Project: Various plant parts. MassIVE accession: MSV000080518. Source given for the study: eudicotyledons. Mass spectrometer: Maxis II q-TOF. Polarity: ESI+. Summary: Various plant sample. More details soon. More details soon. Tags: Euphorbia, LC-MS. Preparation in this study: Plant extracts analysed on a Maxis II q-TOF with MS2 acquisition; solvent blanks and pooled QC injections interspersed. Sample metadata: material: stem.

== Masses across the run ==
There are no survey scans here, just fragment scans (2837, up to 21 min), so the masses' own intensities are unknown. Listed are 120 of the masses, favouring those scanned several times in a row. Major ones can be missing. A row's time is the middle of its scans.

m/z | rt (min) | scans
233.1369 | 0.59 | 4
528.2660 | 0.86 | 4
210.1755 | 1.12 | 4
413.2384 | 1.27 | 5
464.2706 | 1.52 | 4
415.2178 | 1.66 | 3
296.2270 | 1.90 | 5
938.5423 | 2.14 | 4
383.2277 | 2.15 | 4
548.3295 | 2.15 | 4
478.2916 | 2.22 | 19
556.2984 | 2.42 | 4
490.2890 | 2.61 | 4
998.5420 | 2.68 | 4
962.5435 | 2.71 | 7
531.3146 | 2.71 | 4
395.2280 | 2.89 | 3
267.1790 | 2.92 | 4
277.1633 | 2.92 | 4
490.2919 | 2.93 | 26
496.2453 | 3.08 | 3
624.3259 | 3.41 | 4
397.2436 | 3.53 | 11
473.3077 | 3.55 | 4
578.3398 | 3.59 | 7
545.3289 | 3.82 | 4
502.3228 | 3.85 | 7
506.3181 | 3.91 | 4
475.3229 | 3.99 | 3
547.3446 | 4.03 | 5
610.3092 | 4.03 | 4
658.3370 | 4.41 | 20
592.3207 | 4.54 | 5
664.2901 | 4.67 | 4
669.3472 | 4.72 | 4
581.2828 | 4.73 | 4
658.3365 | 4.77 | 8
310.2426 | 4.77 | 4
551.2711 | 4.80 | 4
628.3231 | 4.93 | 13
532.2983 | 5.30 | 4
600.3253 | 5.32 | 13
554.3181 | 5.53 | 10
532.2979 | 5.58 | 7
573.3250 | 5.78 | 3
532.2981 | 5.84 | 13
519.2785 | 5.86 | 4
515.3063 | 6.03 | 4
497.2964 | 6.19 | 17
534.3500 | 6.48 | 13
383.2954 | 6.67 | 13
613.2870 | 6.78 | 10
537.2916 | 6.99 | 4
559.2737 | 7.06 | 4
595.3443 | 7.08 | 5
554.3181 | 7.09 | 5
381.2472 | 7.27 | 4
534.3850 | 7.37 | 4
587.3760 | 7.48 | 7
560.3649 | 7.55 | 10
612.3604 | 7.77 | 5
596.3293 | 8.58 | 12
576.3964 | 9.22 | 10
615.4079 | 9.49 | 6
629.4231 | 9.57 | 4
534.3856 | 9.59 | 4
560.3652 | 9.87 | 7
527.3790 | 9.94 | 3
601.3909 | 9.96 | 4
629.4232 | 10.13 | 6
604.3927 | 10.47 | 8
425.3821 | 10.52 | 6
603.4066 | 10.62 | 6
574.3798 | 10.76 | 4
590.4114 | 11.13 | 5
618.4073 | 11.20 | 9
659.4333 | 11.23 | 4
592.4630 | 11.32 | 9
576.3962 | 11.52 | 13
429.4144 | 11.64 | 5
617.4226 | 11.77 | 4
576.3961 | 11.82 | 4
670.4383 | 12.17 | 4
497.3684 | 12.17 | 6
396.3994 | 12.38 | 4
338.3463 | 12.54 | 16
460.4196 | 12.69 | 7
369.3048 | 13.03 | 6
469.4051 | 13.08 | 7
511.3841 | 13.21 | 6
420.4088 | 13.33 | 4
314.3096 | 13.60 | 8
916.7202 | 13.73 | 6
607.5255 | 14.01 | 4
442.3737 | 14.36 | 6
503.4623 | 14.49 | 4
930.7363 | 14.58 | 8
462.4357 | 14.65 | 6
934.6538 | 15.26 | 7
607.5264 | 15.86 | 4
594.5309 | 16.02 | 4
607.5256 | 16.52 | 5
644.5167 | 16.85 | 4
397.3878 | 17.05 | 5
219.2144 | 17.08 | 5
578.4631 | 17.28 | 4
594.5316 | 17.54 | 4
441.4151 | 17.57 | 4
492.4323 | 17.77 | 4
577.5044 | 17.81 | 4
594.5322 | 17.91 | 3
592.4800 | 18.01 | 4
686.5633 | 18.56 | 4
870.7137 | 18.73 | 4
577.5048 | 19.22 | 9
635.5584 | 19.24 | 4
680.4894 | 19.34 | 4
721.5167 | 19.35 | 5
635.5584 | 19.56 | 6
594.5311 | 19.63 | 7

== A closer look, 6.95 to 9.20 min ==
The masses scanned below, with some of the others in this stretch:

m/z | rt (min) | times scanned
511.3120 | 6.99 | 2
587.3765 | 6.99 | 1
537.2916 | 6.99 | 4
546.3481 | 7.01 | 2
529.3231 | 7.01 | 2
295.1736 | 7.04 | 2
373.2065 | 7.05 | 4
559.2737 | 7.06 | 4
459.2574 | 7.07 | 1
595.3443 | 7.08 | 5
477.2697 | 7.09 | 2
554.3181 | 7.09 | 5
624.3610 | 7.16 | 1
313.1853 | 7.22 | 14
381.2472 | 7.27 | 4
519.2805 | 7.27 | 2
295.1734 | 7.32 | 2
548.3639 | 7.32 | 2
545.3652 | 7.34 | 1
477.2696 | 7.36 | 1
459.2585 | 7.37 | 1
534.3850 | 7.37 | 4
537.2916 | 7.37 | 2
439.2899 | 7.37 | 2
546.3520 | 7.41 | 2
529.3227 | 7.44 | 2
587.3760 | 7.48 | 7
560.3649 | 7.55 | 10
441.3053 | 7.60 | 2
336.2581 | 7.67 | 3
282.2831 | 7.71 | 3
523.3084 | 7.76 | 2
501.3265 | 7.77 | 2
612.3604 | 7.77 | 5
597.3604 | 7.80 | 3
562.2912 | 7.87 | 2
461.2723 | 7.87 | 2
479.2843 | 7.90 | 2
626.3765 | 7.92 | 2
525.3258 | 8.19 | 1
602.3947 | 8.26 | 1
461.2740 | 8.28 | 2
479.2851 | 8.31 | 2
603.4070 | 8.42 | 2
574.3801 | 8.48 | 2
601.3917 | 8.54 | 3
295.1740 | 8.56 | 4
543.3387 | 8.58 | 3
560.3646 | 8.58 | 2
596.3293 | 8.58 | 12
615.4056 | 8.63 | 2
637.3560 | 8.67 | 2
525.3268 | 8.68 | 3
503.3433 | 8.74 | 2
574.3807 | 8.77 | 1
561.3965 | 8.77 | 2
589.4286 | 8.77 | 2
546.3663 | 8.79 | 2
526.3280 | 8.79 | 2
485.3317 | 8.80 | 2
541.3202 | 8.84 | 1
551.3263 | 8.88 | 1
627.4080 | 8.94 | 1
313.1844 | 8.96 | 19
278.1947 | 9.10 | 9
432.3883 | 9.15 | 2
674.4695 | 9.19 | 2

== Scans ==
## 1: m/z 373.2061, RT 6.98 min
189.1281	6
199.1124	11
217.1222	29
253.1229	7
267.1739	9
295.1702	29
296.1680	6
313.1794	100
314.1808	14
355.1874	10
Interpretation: Likely formula C22H28O5 ([M+H]+, ion C22H29O5+). Confidence 0.71.
Assigned peaks:
355.1874: C22H27O4+
313.1794: C20H25O3+
267.1739: C19H23O+
253.1229: C17H17O2+
217.1222: C14H17O2+
199.1124: C14H15O+
189.1281: C13H17O+

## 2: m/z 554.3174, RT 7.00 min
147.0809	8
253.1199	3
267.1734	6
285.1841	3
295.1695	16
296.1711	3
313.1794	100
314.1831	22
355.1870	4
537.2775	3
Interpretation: Likely formula C32H40O7 ([M+NH4]+, ion C32H44NO7+). Confidence 0.79.
Assigned peaks:
355.1870: C22H27O4+
313.1794: C20H25O3+
267.1734: C19H23O+
147.0809: C10H11O+

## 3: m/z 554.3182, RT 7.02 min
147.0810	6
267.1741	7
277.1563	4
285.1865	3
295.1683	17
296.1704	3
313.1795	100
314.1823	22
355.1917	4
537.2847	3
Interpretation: Likely formula C32H40O7 ([M+NH4]+, ion C32H44NO7+). Confidence 0.79.
Assigned peaks:
313.1795: C20H25O3+
267.1741: C19H23O+
147.0810: C10H11O+

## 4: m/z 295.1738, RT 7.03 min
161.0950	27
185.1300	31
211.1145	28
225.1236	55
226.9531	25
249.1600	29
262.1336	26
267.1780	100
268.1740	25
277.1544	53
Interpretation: Precursor loses CO to 267.1780.

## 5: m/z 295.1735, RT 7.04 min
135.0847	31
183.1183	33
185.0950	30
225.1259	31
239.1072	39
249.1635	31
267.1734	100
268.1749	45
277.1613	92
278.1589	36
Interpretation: Precursor loses H2O to 277.1613.

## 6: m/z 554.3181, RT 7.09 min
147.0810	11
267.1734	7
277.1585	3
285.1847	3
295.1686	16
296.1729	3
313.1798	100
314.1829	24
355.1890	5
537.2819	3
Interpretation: Likely formula C32H40O7 ([M+NH4]+, ion C32H44NO7+). Confidence 0.79.
Assigned peaks:
355.1890: C22H27O4+
313.1798: C20H25O3+
267.1734: C19H23O+
147.0810: C10H11O+

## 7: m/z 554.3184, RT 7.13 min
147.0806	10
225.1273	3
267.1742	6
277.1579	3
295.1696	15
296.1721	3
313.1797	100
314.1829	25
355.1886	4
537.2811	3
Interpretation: Likely formula C32H40O7 ([M+NH4]+, ion C32H44NO7+). Confidence 0.79.
Assigned peaks:
355.1886: C22H27O4+
313.1797: C20H25O3+
267.1742: C19H23O+
147.0806: C10H11O+

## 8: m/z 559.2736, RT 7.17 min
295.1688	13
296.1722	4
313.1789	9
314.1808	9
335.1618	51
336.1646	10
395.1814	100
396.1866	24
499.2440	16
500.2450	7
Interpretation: Comes out with scan 2, and together they fit one molecule, C32H40O7, as [M+NH4]+ there and [M+Na]+ here. The ion is then C32H40NaO7+.
Assigned peaks:
499.2440: C30H36NaO5+

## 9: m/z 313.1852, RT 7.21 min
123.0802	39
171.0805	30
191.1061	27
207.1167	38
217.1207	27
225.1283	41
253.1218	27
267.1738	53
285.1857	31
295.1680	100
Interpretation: No annotation.

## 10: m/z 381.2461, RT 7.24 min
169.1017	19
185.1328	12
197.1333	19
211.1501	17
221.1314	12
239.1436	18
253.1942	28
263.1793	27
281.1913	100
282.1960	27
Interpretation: Tentative formulas, best first: C25H33O3+ 0.15.

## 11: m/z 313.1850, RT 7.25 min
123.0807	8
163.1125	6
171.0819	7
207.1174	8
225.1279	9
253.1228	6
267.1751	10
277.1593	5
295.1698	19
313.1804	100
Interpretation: Tentative formulas, best first: C17H29O3S+ 0.28.

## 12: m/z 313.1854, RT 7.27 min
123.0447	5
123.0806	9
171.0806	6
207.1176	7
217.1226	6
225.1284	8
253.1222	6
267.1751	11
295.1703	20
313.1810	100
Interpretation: Tentative formulas, best first: C17H29O3S+ 0.20.

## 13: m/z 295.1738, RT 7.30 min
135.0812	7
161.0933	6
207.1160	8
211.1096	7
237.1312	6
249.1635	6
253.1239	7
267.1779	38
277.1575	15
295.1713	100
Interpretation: Best ion formula, uncertain: C13H27O7+. Possibly formed in the source.

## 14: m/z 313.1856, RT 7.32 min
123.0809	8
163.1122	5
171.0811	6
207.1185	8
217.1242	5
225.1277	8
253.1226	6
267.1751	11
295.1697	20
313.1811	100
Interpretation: Tentative formulas, best first: C17H29O3S+ 0.18.

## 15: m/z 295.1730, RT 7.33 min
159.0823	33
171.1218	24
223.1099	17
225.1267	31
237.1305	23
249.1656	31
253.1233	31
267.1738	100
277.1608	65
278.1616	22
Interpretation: Best ion formula, uncertain: C20H23O2+. Confidence 0.80.
Assigned peaks:
277.1608: C20H21O+
267.1738: C19H23O+
253.1233: C17H17O2+
249.1656: C19H21+
225.1267: C16H17O+
223.1099: C16H15O+

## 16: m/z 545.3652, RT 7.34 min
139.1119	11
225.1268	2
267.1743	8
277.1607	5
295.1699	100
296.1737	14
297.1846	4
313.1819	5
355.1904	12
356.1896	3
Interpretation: Tentative formulas, best first: C36H49O4+ 0.30.

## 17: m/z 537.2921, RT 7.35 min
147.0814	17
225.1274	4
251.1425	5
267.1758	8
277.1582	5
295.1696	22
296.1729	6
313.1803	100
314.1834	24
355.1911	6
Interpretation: Likely formula C32H40O7 ([M+H]+, ion C32H41O7+). Confidence 0.78.
Assigned peaks:
355.1911: C22H27O4+
313.1803: C20H25O3+
277.1582: C20H21O+
267.1758: C19H23O+
251.1425: C18H19O+
147.0814: C10H11O+

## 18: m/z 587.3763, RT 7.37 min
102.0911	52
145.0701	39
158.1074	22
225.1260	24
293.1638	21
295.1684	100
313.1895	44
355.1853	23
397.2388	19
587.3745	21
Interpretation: No annotation.

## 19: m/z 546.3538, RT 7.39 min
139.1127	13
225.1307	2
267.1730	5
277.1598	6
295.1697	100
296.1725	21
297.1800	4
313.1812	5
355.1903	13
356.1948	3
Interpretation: Tentative formulas, best first: C28H53NO7P+ 0.28.

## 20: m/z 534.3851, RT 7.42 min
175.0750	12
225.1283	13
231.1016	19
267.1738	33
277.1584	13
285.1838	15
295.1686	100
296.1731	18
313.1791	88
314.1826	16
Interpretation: Tentative formulas, best first: C28H57NO6P+ 0.08.

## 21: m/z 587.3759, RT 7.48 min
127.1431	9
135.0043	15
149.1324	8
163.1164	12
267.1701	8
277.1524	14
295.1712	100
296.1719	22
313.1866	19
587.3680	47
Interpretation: No confident match or formula.

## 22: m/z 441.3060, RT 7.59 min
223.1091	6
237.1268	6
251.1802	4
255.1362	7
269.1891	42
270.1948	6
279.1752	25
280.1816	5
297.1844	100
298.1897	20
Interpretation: Tentative formulas, best first: C22H41N4O5+ 0.09.

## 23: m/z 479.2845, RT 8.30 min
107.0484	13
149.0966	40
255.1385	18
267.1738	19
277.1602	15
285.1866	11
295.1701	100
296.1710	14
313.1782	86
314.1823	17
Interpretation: Likely formula C30H38O5 ([M+H]+, ion C30H39O5+). Confidence 0.78. Likely class: Prenol lipids.
Assigned peaks:
313.1782: C20H25O3+
285.1866: C19H25O2+
277.1602: C20H21O+
267.1738: C19H23O+
255.1385: C17H19O2+
149.0966: C10H13O+
107.0484: C7H7O+

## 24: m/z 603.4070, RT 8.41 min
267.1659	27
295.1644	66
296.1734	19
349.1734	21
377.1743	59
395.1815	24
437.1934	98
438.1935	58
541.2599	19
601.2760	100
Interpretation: Best ion formula, uncertain: C34H55N2O7+. This ion alone may not settle the call. Confidence 0.85.
Assigned peaks:
395.1815: C19H27N2O7+
377.1743: C19H25N2O6+
349.1734: C18H25N2O5+

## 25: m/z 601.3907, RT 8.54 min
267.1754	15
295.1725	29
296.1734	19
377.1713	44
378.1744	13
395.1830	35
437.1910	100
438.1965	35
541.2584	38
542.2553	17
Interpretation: Best ion formula, uncertain: C34H53N2O7+. This ion alone may not settle the call.

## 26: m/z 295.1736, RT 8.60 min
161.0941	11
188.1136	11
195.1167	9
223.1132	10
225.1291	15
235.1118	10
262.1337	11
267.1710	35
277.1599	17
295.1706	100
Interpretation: No annotation.

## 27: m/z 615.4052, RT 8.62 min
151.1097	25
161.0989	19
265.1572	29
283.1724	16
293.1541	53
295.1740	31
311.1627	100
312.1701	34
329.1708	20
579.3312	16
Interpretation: Best ion formula, uncertain: C40H55O5+. This ion alone may not settle the call. Confidence 0.65.
Assigned peaks:
329.1708: C20H25O4+
311.1627: C20H23O3+
293.1541: C20H21O2+
265.1572: C19H21O+
151.1097: C10H15O+

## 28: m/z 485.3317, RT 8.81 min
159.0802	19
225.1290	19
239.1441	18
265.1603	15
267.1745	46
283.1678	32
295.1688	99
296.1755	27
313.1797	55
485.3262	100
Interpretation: No confident match or formula.

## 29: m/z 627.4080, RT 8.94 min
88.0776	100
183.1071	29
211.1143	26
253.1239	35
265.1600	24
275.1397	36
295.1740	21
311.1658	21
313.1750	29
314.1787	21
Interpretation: Unknown.

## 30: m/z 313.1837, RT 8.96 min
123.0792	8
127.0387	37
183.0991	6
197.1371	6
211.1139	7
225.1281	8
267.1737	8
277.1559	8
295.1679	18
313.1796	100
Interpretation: Best ion formula, uncertain: C20H25O3+. Confidence 0.80.
Assigned peaks:
313.1796: precursor
277.1559: C20H21O+
267.1737: C19H23O+
225.1281: C16H17O+
183.0991: C10H15O3+
127.0387: C6H7O3+
123.0792: C8H11O+

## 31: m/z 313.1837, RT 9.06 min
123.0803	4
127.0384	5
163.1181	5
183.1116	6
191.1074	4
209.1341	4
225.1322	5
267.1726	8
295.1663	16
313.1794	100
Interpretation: Best ion formula, uncertain: C20H25O3+. This scan alone may not settle the call. Confidence 0.88.
Assigned peaks:
313.1794: precursor
267.1726: C19H23O+
209.1341: C16H17+
191.1074: C12H15O2+
127.0384: C6H7O3+
123.0803: C8H11O+

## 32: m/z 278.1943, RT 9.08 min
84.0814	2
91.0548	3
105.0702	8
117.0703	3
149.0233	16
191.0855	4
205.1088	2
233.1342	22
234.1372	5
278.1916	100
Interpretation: Precursor loses C2H7N to 233.1342. Fragments with one fitting formula: 84.0814 C5H10N+.

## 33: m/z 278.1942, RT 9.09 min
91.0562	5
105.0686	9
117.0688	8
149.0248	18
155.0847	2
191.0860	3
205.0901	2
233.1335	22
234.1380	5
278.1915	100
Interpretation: Tentative formulas, best first: C17H28NS+ 0.38.

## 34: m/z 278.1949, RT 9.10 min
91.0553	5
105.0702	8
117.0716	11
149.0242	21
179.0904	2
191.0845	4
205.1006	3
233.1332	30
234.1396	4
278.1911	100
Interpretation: Tentative formulas, best first: C17H28NS+ 0.16.

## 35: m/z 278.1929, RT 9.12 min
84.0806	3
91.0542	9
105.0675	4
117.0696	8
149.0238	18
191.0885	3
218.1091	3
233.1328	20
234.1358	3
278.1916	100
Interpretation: Precursor loses C2H7N to 233.1328. Fragments with one fitting formula: 84.0806 C5H10N+. Tentative formulas, best first: C20H24N+ 0.35; C17H28NS+ 0.34.

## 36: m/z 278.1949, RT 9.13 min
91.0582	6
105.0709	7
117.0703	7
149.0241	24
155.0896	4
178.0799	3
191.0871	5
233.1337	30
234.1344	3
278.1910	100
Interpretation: Tentative formulas, best first: C17H28NS+ 0.69. Top candidate: [M+H]+ of C17H27NS. Under C17H28NS+: fragment formulas: 233.1337 C15H21S+, 191.0871 C12H15S+, 155.0896 C9H15S+, 117.0703 C9H9+, 105.0709 C8H9+, 91.0582 C4H11S+.

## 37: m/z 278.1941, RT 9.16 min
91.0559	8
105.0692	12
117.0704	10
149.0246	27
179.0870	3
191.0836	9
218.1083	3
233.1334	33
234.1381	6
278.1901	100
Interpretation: Tentative formulas, best first: C17H28NS+ 0.47.

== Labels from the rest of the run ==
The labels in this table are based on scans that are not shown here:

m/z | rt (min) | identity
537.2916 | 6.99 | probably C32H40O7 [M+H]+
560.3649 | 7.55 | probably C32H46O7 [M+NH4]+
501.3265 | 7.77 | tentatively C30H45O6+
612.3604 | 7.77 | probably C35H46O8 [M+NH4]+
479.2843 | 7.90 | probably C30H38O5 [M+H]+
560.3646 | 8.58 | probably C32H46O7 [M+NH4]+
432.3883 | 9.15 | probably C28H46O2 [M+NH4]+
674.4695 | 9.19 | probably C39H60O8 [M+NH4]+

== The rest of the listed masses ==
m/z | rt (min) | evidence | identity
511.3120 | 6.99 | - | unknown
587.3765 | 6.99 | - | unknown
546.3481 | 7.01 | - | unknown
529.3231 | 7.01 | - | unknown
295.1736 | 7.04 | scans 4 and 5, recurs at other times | unknown (perhaps background, or a peak's tail)
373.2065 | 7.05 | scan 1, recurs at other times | probably C22H28O5 [M+H]+ (perhaps background, or a peak's tail)
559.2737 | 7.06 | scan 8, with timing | probably [M+Na]+ of the molecule that gives 554.3181 (C32H40O7)
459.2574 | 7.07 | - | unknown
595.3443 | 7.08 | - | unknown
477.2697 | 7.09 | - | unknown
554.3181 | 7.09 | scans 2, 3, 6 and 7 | probably C32H40O7 [M+NH4]+
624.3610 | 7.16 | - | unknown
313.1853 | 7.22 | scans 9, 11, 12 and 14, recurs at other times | unknown (perhaps background, or a peak's tail)
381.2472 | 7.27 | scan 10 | unknown
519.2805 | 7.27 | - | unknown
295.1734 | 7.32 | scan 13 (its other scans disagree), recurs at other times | tentatively C13H27O7+ (perhaps background, or a peak's tail)
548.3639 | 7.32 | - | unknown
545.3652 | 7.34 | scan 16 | unknown
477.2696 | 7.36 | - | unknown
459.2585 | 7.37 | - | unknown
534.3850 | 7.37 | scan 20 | unknown
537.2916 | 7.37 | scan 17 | probably C32H40O7 [M+H]+
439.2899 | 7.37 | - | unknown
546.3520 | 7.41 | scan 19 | unknown
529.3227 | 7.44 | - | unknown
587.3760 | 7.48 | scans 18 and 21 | unknown
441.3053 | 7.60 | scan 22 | unknown
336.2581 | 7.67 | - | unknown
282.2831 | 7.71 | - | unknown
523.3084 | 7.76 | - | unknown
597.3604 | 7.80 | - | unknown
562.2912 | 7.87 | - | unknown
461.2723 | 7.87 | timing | probably [M+H-H2O]+ of the molecule that gives 479.2843 (C30H38O5)
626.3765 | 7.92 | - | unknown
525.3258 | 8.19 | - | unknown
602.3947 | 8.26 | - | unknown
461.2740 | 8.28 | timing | probably [M+H-H2O]+ of the molecule that gives 479.2851 (C30H38O5)
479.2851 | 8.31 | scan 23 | probably C30H38O5 [M+H]+
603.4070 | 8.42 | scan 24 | tentatively C34H55N2O7+
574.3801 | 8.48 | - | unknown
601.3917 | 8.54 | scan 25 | tentatively C34H53N2O7+
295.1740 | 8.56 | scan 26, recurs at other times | unknown (perhaps background, or a peak's tail)
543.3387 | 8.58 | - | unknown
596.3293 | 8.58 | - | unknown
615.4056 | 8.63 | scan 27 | tentatively C40H55O5+
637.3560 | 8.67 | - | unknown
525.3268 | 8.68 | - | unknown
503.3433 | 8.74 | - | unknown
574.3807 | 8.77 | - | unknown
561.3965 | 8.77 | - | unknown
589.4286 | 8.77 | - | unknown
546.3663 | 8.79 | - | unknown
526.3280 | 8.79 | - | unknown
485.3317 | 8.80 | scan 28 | unknown
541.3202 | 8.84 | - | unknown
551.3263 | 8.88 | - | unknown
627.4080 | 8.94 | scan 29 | unknown
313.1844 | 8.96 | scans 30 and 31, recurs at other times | tentatively C20H25O3+ (perhaps background, or a peak's tail)
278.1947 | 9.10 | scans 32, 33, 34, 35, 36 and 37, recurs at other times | unknown (perhaps background, or a peak's tail)

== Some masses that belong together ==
- At 7.09 min, 2 masses probably come from one molecule, C32H40O7: 554.3181 [M+NH4]+ and 559.2737 [M+Na]+.
- At 7.90 min, 2 masses probably come from one molecule, C30H38O5: 479.2843 [M+H]+ and 461.2723 [M+H-H2O]+.
- At 8.31 min, 2 masses probably come from one molecule, C30H38O5: 479.2851 [M+H]+ and 461.2740 [M+H-H2O]+.